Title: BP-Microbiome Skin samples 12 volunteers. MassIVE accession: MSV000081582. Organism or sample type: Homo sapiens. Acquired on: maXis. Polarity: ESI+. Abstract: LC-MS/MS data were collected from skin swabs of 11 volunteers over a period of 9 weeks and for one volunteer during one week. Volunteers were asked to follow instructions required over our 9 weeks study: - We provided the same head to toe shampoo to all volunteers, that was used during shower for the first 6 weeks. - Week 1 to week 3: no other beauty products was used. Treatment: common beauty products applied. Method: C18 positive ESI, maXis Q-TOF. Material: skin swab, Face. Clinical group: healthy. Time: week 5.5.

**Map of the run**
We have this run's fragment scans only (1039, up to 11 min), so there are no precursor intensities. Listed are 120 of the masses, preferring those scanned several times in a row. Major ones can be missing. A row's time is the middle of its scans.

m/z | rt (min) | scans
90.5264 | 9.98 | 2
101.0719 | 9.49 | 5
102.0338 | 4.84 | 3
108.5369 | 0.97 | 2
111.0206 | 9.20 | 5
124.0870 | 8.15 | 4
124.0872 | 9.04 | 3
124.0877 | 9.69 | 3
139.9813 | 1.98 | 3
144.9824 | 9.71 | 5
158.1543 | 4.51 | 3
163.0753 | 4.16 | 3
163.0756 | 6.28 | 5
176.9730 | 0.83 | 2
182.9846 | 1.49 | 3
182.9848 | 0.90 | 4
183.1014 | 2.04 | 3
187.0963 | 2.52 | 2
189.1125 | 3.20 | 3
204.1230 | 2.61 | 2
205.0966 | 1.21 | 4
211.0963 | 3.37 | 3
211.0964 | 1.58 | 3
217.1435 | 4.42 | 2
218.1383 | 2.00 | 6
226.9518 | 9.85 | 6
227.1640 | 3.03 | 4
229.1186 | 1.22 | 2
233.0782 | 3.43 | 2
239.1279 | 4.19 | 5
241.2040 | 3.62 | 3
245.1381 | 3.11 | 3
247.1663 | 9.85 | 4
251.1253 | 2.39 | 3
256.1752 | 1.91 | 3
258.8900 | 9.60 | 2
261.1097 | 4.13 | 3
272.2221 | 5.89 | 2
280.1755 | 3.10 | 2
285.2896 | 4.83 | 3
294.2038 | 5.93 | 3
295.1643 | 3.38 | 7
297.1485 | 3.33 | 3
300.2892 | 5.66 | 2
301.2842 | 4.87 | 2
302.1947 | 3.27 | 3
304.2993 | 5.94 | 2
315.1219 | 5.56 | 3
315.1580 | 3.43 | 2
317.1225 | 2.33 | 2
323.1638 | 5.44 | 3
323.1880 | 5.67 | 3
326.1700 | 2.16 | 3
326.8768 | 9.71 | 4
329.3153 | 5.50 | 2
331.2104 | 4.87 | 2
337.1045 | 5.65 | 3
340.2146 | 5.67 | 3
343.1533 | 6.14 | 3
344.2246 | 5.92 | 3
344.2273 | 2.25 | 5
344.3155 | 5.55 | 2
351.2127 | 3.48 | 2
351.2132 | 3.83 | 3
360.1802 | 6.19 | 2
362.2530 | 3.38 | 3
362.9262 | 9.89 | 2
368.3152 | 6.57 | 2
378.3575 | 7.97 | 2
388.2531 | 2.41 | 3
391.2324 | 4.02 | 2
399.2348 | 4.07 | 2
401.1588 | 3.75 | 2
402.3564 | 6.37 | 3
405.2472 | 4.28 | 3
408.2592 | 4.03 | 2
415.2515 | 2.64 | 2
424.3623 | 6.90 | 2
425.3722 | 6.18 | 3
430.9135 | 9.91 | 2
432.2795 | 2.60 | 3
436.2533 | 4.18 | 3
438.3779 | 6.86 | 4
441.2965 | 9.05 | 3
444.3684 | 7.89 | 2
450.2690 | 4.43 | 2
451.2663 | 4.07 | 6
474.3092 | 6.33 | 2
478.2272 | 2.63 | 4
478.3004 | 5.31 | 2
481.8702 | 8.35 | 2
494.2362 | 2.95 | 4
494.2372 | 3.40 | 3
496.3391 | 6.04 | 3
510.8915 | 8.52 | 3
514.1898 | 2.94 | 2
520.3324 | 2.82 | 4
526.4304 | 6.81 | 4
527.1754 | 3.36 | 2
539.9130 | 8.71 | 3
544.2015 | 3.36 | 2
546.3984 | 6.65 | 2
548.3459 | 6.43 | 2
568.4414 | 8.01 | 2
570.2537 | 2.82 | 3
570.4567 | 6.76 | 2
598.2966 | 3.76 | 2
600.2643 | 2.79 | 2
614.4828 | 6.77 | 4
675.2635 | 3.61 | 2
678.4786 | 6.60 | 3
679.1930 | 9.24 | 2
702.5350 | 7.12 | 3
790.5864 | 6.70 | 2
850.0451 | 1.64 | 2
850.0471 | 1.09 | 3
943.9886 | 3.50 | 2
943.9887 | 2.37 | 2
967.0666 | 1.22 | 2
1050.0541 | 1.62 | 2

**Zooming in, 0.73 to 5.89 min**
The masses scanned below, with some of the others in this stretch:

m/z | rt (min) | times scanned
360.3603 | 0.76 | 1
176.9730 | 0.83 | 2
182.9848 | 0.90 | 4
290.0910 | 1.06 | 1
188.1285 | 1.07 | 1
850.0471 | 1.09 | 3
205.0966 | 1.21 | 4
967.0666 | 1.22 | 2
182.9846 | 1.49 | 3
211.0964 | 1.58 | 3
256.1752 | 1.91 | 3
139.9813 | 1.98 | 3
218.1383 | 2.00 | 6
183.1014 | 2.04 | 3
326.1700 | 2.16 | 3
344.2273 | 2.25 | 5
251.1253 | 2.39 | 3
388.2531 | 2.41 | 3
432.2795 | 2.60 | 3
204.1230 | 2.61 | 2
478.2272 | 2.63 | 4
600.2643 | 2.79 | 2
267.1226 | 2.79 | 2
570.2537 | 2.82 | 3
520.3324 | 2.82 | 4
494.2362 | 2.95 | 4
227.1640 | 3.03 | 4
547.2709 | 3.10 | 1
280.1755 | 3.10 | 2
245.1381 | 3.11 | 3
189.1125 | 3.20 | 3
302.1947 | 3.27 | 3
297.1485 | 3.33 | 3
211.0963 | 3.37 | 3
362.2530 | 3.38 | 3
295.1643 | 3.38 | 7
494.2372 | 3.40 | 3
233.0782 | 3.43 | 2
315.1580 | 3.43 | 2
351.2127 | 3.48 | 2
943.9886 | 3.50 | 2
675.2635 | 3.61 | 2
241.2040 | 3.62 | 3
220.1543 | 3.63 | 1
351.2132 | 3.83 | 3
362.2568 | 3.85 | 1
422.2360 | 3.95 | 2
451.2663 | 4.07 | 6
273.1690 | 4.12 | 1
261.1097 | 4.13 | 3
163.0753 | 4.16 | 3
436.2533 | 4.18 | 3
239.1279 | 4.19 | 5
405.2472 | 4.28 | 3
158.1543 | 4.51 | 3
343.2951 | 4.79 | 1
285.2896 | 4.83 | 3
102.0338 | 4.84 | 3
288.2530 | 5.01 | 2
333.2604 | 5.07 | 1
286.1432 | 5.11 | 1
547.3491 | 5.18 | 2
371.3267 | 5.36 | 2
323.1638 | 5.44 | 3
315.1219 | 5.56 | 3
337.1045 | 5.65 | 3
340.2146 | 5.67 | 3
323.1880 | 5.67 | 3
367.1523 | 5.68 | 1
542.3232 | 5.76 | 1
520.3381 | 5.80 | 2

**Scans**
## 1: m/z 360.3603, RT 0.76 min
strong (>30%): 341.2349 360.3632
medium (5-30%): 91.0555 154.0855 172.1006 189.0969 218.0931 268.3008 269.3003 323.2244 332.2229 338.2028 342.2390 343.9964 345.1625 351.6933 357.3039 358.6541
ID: Tentative composition C25H46N+. The call may need more than this one scan.

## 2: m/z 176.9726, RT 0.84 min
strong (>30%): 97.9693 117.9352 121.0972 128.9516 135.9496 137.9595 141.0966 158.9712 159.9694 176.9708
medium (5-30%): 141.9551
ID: Tentative composition CH7O6P2+. A better scan would help confirm this. Much of the strong signal is not assigned to this ion.

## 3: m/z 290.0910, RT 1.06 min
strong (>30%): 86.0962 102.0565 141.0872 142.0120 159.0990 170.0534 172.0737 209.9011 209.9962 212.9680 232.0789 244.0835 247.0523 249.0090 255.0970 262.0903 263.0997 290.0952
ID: Mass differences fit CH2O2 to 244.0835. Small ions: 142.0120 C5H4NO4+, 86.0962 C5H12N+. Often a marker: 86.0962 (leucine or isoleucine immonium); isomers are possible.

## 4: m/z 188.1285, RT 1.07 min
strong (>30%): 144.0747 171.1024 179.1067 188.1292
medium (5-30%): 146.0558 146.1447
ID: Tentative composition C9H18NO3+.

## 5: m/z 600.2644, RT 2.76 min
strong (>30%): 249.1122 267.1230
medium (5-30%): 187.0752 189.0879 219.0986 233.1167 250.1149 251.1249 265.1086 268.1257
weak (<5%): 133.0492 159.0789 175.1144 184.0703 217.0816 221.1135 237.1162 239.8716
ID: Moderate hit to Lyoniresinol 9'-glucoside, COc1cc(C2c3c(cc(OC)c(O)c3OC)CC(CO)C2COC2OC(CO)C(O)C(O)C2O)cc(OC)c1O; C28H38O13 as [M+NH4]+. The formula is firmer than the structure. Ambiguous: COc1cc(C2c3cc(OC)c(OC4OC(CO)C(O)C(O)C4O)c(OC)c3CC(CO)C2CO)cc(OC)c1O fits too.
Peak assignments: 159.0789 C11H11O+ | 187.0752 C12H11O2+ | 233.1167 C14H17O3+ | 249.1122 C14H17O4+ | 267.1230 C14H19O5+

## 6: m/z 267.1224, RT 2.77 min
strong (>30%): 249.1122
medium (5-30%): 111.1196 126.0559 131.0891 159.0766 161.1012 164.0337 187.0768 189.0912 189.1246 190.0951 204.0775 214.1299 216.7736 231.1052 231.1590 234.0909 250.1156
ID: Composition C14H19O5+; not identified further.
Peak assignments: 187.0768 C12H11O2+ | 189.0912 C12H13O2+ (loss of C2H6O3) | 249.1122 C14H17O4+ (loss of H2O)

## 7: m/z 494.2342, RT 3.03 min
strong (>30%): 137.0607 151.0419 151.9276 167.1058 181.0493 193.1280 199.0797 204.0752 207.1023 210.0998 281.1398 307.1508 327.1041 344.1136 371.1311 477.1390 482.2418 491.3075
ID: Tentative composition C25H36NO9+. A better scan would help confirm this.
Peak assignments: 137.0607 C8H9O2+ | 167.1058 C10H15O2+ | 181.0493 C9H9O4+ | 199.0797 C6H15O7+ | 207.1023 C12H15O3+ | 281.1398 C15H21O5+ | 307.1508 C17H23O5+ | 327.1041 C15H19O8+ | 371.1311 C17H23O9+

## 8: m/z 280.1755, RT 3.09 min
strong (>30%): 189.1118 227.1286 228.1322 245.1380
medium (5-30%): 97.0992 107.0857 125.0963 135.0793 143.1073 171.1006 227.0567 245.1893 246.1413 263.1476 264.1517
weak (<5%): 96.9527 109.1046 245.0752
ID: C12H26NO6+; most likely C12H22O6 as [M+NH4]+. No structure assigned.
Peak assignments: 107.0857 C8H11+ | 125.0963 C8H13O+ | 135.0793 C9H11O+ | 143.1073 C8H15O2+ | 171.1006 C9H15O3+ | 189.1118 C9H17O4+ (loss of C3H9NO2) | 227.1286 C12H19O4+ (loss of 2 H2O + NH3) | 245.1380 C12H21O5+ (loss of H2O + NH3) | 263.1476 C12H23O6+ (loss of NH3)

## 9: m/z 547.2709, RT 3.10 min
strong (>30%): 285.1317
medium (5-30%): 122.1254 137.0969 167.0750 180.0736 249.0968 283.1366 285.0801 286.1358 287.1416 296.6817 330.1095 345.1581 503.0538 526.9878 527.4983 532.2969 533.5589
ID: Appears at about the same time as scan 8, and together they fit one molecule, C12H22O6, as [M+NH4]+ there and [2M+Na]+ here. That would make the ion C24H44NaO12+.
Peak assignments: 137.0969 C9H13O+ | 249.0968 C10H17O7+ | 283.1366 C11H23O8+ | 285.0801 C9H17O10+

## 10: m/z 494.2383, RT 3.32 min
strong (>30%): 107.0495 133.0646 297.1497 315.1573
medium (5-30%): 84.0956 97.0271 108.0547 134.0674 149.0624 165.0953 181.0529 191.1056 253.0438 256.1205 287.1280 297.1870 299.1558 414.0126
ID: Composition C25H36NO9+; not identified further.
Peak assignments: 97.0271 C5H5O2+ | 107.0495 C7H7O+ | 133.0646 C9H9O+ | 191.1056 C12H15O2+ | 287.1280 C17H19O4+ | 297.1497 C19H21O3+ | 297.1870 C20H25O2+ | 315.1573 C19H23O4+

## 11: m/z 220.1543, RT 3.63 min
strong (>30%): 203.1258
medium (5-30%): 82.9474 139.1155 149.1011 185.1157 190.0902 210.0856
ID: Composition C10H22NO4+; not identified further.
Peak assignments: 185.1157 C10H17O3+ (loss of H2O + NH3) | 203.1258 C10H19O4+ (loss of NH3)

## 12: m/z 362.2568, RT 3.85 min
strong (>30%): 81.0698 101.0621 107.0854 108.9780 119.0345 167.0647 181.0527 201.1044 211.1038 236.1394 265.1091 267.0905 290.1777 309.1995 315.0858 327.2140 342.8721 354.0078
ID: Small ions: 107.0854 C8H11+, 81.0698 C6H9+.

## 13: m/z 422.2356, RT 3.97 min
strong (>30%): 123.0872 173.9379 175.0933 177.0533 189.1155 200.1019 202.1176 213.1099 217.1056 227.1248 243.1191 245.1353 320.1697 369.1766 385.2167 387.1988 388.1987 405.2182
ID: Mass differences fit H2O + NH3 to 387.1988.

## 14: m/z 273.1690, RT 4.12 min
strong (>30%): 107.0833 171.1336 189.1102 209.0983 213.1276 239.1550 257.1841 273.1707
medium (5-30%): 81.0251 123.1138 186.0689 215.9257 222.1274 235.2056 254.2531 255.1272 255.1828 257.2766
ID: Tentative composition C14H25O5+. Another ion of the same compound would help confirm this. Much of the strong signal is not assigned to this ion.

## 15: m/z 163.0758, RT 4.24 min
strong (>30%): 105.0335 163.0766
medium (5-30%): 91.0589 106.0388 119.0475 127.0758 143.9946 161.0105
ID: C10H11O2+; most likely C10H10O2 as [M+H]+. No structure assigned.
Peak assignments: 105.0335 C7H5O+ (loss of C3H6O) | 119.0475 C8H7O+ (loss of C2H4O) | 163.0766 C10H11O2+ (precursor)
Chance of each structure for C10H10O2 [M+H]+: Benzoylacetone, CC(=O)CC(=O)c1ccccc1: 0.41 | Allyl benzoate, C=CCOC(=O)c1ccccc1: 0.19 | 1-(7-methoxycyclohepta-1,3,4,6-tetraen-1-yl)ethanone, COC1=CC=C=CC=C1C(C)=O: 0.05 | none of these: 0.35

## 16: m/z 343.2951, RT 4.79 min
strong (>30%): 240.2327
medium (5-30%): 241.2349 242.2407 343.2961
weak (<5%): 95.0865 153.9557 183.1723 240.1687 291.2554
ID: Composition C19H39N2O3+; not identified further. Class: Carboxylic acids and derivatives.
Peak assignments: 240.2327 C15H30NO+ | 343.2961 C19H39N2O3+ (precursor)

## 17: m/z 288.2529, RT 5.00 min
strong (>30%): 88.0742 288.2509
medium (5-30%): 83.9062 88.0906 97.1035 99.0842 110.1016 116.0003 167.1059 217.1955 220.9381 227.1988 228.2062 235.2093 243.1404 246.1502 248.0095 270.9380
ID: [M+H]+ of C16H33NO3; a weak lead is Lauryl diethanolamide, CCCCCCCCCCCC(=O)N(CCO)CCO or something close to it.

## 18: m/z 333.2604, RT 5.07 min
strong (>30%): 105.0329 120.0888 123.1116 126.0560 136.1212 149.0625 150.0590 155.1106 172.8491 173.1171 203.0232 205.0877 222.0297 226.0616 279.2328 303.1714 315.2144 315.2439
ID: Small ions: 126.0560 C6H8NO2+.

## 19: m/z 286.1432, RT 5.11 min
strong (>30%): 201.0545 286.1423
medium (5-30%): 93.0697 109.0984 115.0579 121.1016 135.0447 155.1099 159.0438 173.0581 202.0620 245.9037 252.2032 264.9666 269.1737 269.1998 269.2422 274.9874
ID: Composition C17H20NO3+; not identified further.
Peak assignments: 93.0697 C7H9+ | 121.1016 C9H13+ | 135.0447 C8H7O2+ | 159.0438 C10H7O2+ | 173.0581 C11H9O2+ | 201.0545 C12H9O3+ (loss of C5H11N) | 286.1423 C17H20NO3+ (precursor)

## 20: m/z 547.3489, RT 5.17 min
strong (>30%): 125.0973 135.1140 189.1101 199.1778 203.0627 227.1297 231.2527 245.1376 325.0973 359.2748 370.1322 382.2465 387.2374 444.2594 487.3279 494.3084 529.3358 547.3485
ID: Mass differences fit H2O to 529.3358, C2H4O2 to 487.3279. Small ions: 125.0973 C8H13O+.

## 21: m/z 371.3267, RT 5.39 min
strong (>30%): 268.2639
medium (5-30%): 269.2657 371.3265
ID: Composition C21H43N2O3+; not identified further.
Peak assignments: 268.2639 C17H34NO+ | 371.3265 C21H43N2O3+ (precursor)

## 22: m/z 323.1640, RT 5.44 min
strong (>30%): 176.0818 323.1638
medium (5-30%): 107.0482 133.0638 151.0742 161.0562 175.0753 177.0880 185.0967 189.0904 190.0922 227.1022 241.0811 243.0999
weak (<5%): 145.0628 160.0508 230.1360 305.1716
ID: Composition C21H23O3+; not identified further.
Peak assignments: 107.0482 C7H7O+ | 133.0638 C9H9O+ | 151.0742 C9H11O2+ | 175.0753 C11H11O2+ | 185.0967 C13H13O+ | 189.0904 C12H13O2+ | 243.0999 C15H15O3+ (loss of C6H8) | 323.1638 C21H23O3+ (precursor)

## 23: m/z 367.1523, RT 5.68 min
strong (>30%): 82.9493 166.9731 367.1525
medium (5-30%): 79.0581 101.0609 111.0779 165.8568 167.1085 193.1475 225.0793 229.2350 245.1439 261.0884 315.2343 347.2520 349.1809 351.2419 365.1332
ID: Small ions: 101.0609 C5H9O2+.

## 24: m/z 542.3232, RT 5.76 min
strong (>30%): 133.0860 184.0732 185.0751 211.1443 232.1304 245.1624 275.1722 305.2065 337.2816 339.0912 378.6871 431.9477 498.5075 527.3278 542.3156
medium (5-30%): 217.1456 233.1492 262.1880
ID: Tentative composition C26H50NNaO7P+. Another ion of the same compound would help confirm this.

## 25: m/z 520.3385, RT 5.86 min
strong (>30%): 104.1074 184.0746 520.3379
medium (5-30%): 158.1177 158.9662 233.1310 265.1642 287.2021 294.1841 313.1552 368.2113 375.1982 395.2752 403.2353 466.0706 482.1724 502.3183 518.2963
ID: Fragments are those of a lysophosphatidylcholine. Mass fits LPC 18:2, C26H50NO7P, as [M+H]+.
Peak assignments: 104.1074 C5H14NO+ | 158.1177 C8H16NO2+ | 294.1841 C13H29NO4P+ | 520.3379 C26H51NO7P+ (precursor)

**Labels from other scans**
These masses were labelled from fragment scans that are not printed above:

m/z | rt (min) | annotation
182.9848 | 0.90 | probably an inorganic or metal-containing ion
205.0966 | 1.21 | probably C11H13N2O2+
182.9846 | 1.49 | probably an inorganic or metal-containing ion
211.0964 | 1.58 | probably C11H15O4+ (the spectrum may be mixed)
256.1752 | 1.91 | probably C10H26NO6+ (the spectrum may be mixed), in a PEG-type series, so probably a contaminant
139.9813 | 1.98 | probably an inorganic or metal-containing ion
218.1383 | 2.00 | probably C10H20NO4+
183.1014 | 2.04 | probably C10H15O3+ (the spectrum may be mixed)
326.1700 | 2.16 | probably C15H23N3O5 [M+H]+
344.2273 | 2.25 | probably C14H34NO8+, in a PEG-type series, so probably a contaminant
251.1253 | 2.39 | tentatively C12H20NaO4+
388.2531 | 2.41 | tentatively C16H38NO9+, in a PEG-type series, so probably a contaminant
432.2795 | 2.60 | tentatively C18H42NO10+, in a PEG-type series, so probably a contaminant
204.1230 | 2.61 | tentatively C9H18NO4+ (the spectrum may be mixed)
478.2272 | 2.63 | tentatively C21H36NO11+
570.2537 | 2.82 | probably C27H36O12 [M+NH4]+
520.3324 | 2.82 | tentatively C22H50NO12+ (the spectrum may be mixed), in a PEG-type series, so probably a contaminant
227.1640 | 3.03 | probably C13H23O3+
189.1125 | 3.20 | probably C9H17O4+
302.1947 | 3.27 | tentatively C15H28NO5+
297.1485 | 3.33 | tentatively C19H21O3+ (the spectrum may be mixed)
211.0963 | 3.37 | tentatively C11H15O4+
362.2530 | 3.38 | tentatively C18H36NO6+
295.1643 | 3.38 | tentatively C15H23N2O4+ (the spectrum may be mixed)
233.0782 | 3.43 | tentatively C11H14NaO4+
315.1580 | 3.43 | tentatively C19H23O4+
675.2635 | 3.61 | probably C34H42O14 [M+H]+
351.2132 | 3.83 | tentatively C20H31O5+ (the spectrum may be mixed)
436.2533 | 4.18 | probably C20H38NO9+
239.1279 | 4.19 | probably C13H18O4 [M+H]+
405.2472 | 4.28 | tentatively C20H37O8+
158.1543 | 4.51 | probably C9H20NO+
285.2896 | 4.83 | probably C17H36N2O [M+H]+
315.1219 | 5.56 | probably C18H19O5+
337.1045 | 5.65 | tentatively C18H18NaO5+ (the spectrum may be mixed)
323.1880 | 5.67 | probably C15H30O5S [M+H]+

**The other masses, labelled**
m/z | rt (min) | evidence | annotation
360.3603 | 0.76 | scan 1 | tentatively C25H46N+
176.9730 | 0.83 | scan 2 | tentatively CH7O6P2+ (the spectrum may be mixed)
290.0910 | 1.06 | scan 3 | no label
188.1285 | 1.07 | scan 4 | tentatively C9H18NO3+
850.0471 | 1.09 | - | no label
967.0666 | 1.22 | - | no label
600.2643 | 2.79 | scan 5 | tentatively Lyoniresinol 9'-glucoside or an isomer, C28H38O13 [M+NH4]+
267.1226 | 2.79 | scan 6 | C14H19O5+
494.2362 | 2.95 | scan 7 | tentatively C25H36NO9+
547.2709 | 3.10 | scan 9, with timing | probably [2M+Na]+ of the molecule that gives 280.1755 (C12H22O6)
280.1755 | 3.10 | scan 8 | probably C12H22O6 [M+NH4]+
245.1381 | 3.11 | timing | probably [M+H-H2O]+ of the molecule that gives 280.1755 (C12H22O6)
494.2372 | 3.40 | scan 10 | C25H36NO9+
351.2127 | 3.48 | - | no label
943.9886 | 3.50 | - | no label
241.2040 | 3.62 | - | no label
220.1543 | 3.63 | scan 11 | C10H22NO4+
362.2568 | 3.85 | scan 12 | no label
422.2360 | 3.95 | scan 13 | no label
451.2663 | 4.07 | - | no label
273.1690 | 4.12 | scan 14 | tentatively C14H25O5+ (the spectrum may be mixed)
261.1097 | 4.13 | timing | probably [M+Na]+ of the molecule that gives 239.1279 (C13H18O4)
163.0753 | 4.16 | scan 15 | probably C10H10O2 [M+H]+
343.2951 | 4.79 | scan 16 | C19H39N2O3+
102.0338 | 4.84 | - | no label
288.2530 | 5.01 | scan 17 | tentatively Lauryl diethanolamide or an isomer, C16H33NO3 [M+H]+, usually a lab contaminant
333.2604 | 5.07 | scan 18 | no label
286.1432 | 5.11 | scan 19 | C17H20NO3+
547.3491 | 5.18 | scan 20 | no label
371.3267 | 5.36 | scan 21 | C21H43N2O3+
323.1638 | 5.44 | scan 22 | C21H23O3+
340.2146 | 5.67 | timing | probably [M+NH4]+ of the molecule that gives 323.1880 (C15H30O5S)
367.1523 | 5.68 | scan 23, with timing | probably [M+2Na-H]+ of the molecule that gives 323.1880 (C15H30O5S)
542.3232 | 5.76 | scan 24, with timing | probably [M+Na]+ of the molecule that gives 520.3381 (LPC 18:2)
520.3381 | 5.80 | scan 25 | LPC 18:2, C26H50NO7P [M+H]+

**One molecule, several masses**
- At 3.10 min, 3 masses probably come from one molecule, C12H22O6: 280.1755 [M+NH4]+, 245.1381 [M+H-H2O]+ and 547.2709 [2M+Na]+.
- At 4.19 min, 2 masses probably come from one molecule, C13H18O4: 239.1279 [M+H]+ and 261.1097 [M+Na]+.
- At 5.67 min, 3 masses probably come from one molecule, C15H30O5S: 323.1880 [M+H]+, 340.2146 [M+NH4]+ and 367.1523 [M+2Na-H]+.
- At 5.80 min, 2 masses probably come from one molecule, LPC 18:2 (C26H50NO7P): 520.3381 [M+H]+ and 542.3232 [M+Na]+.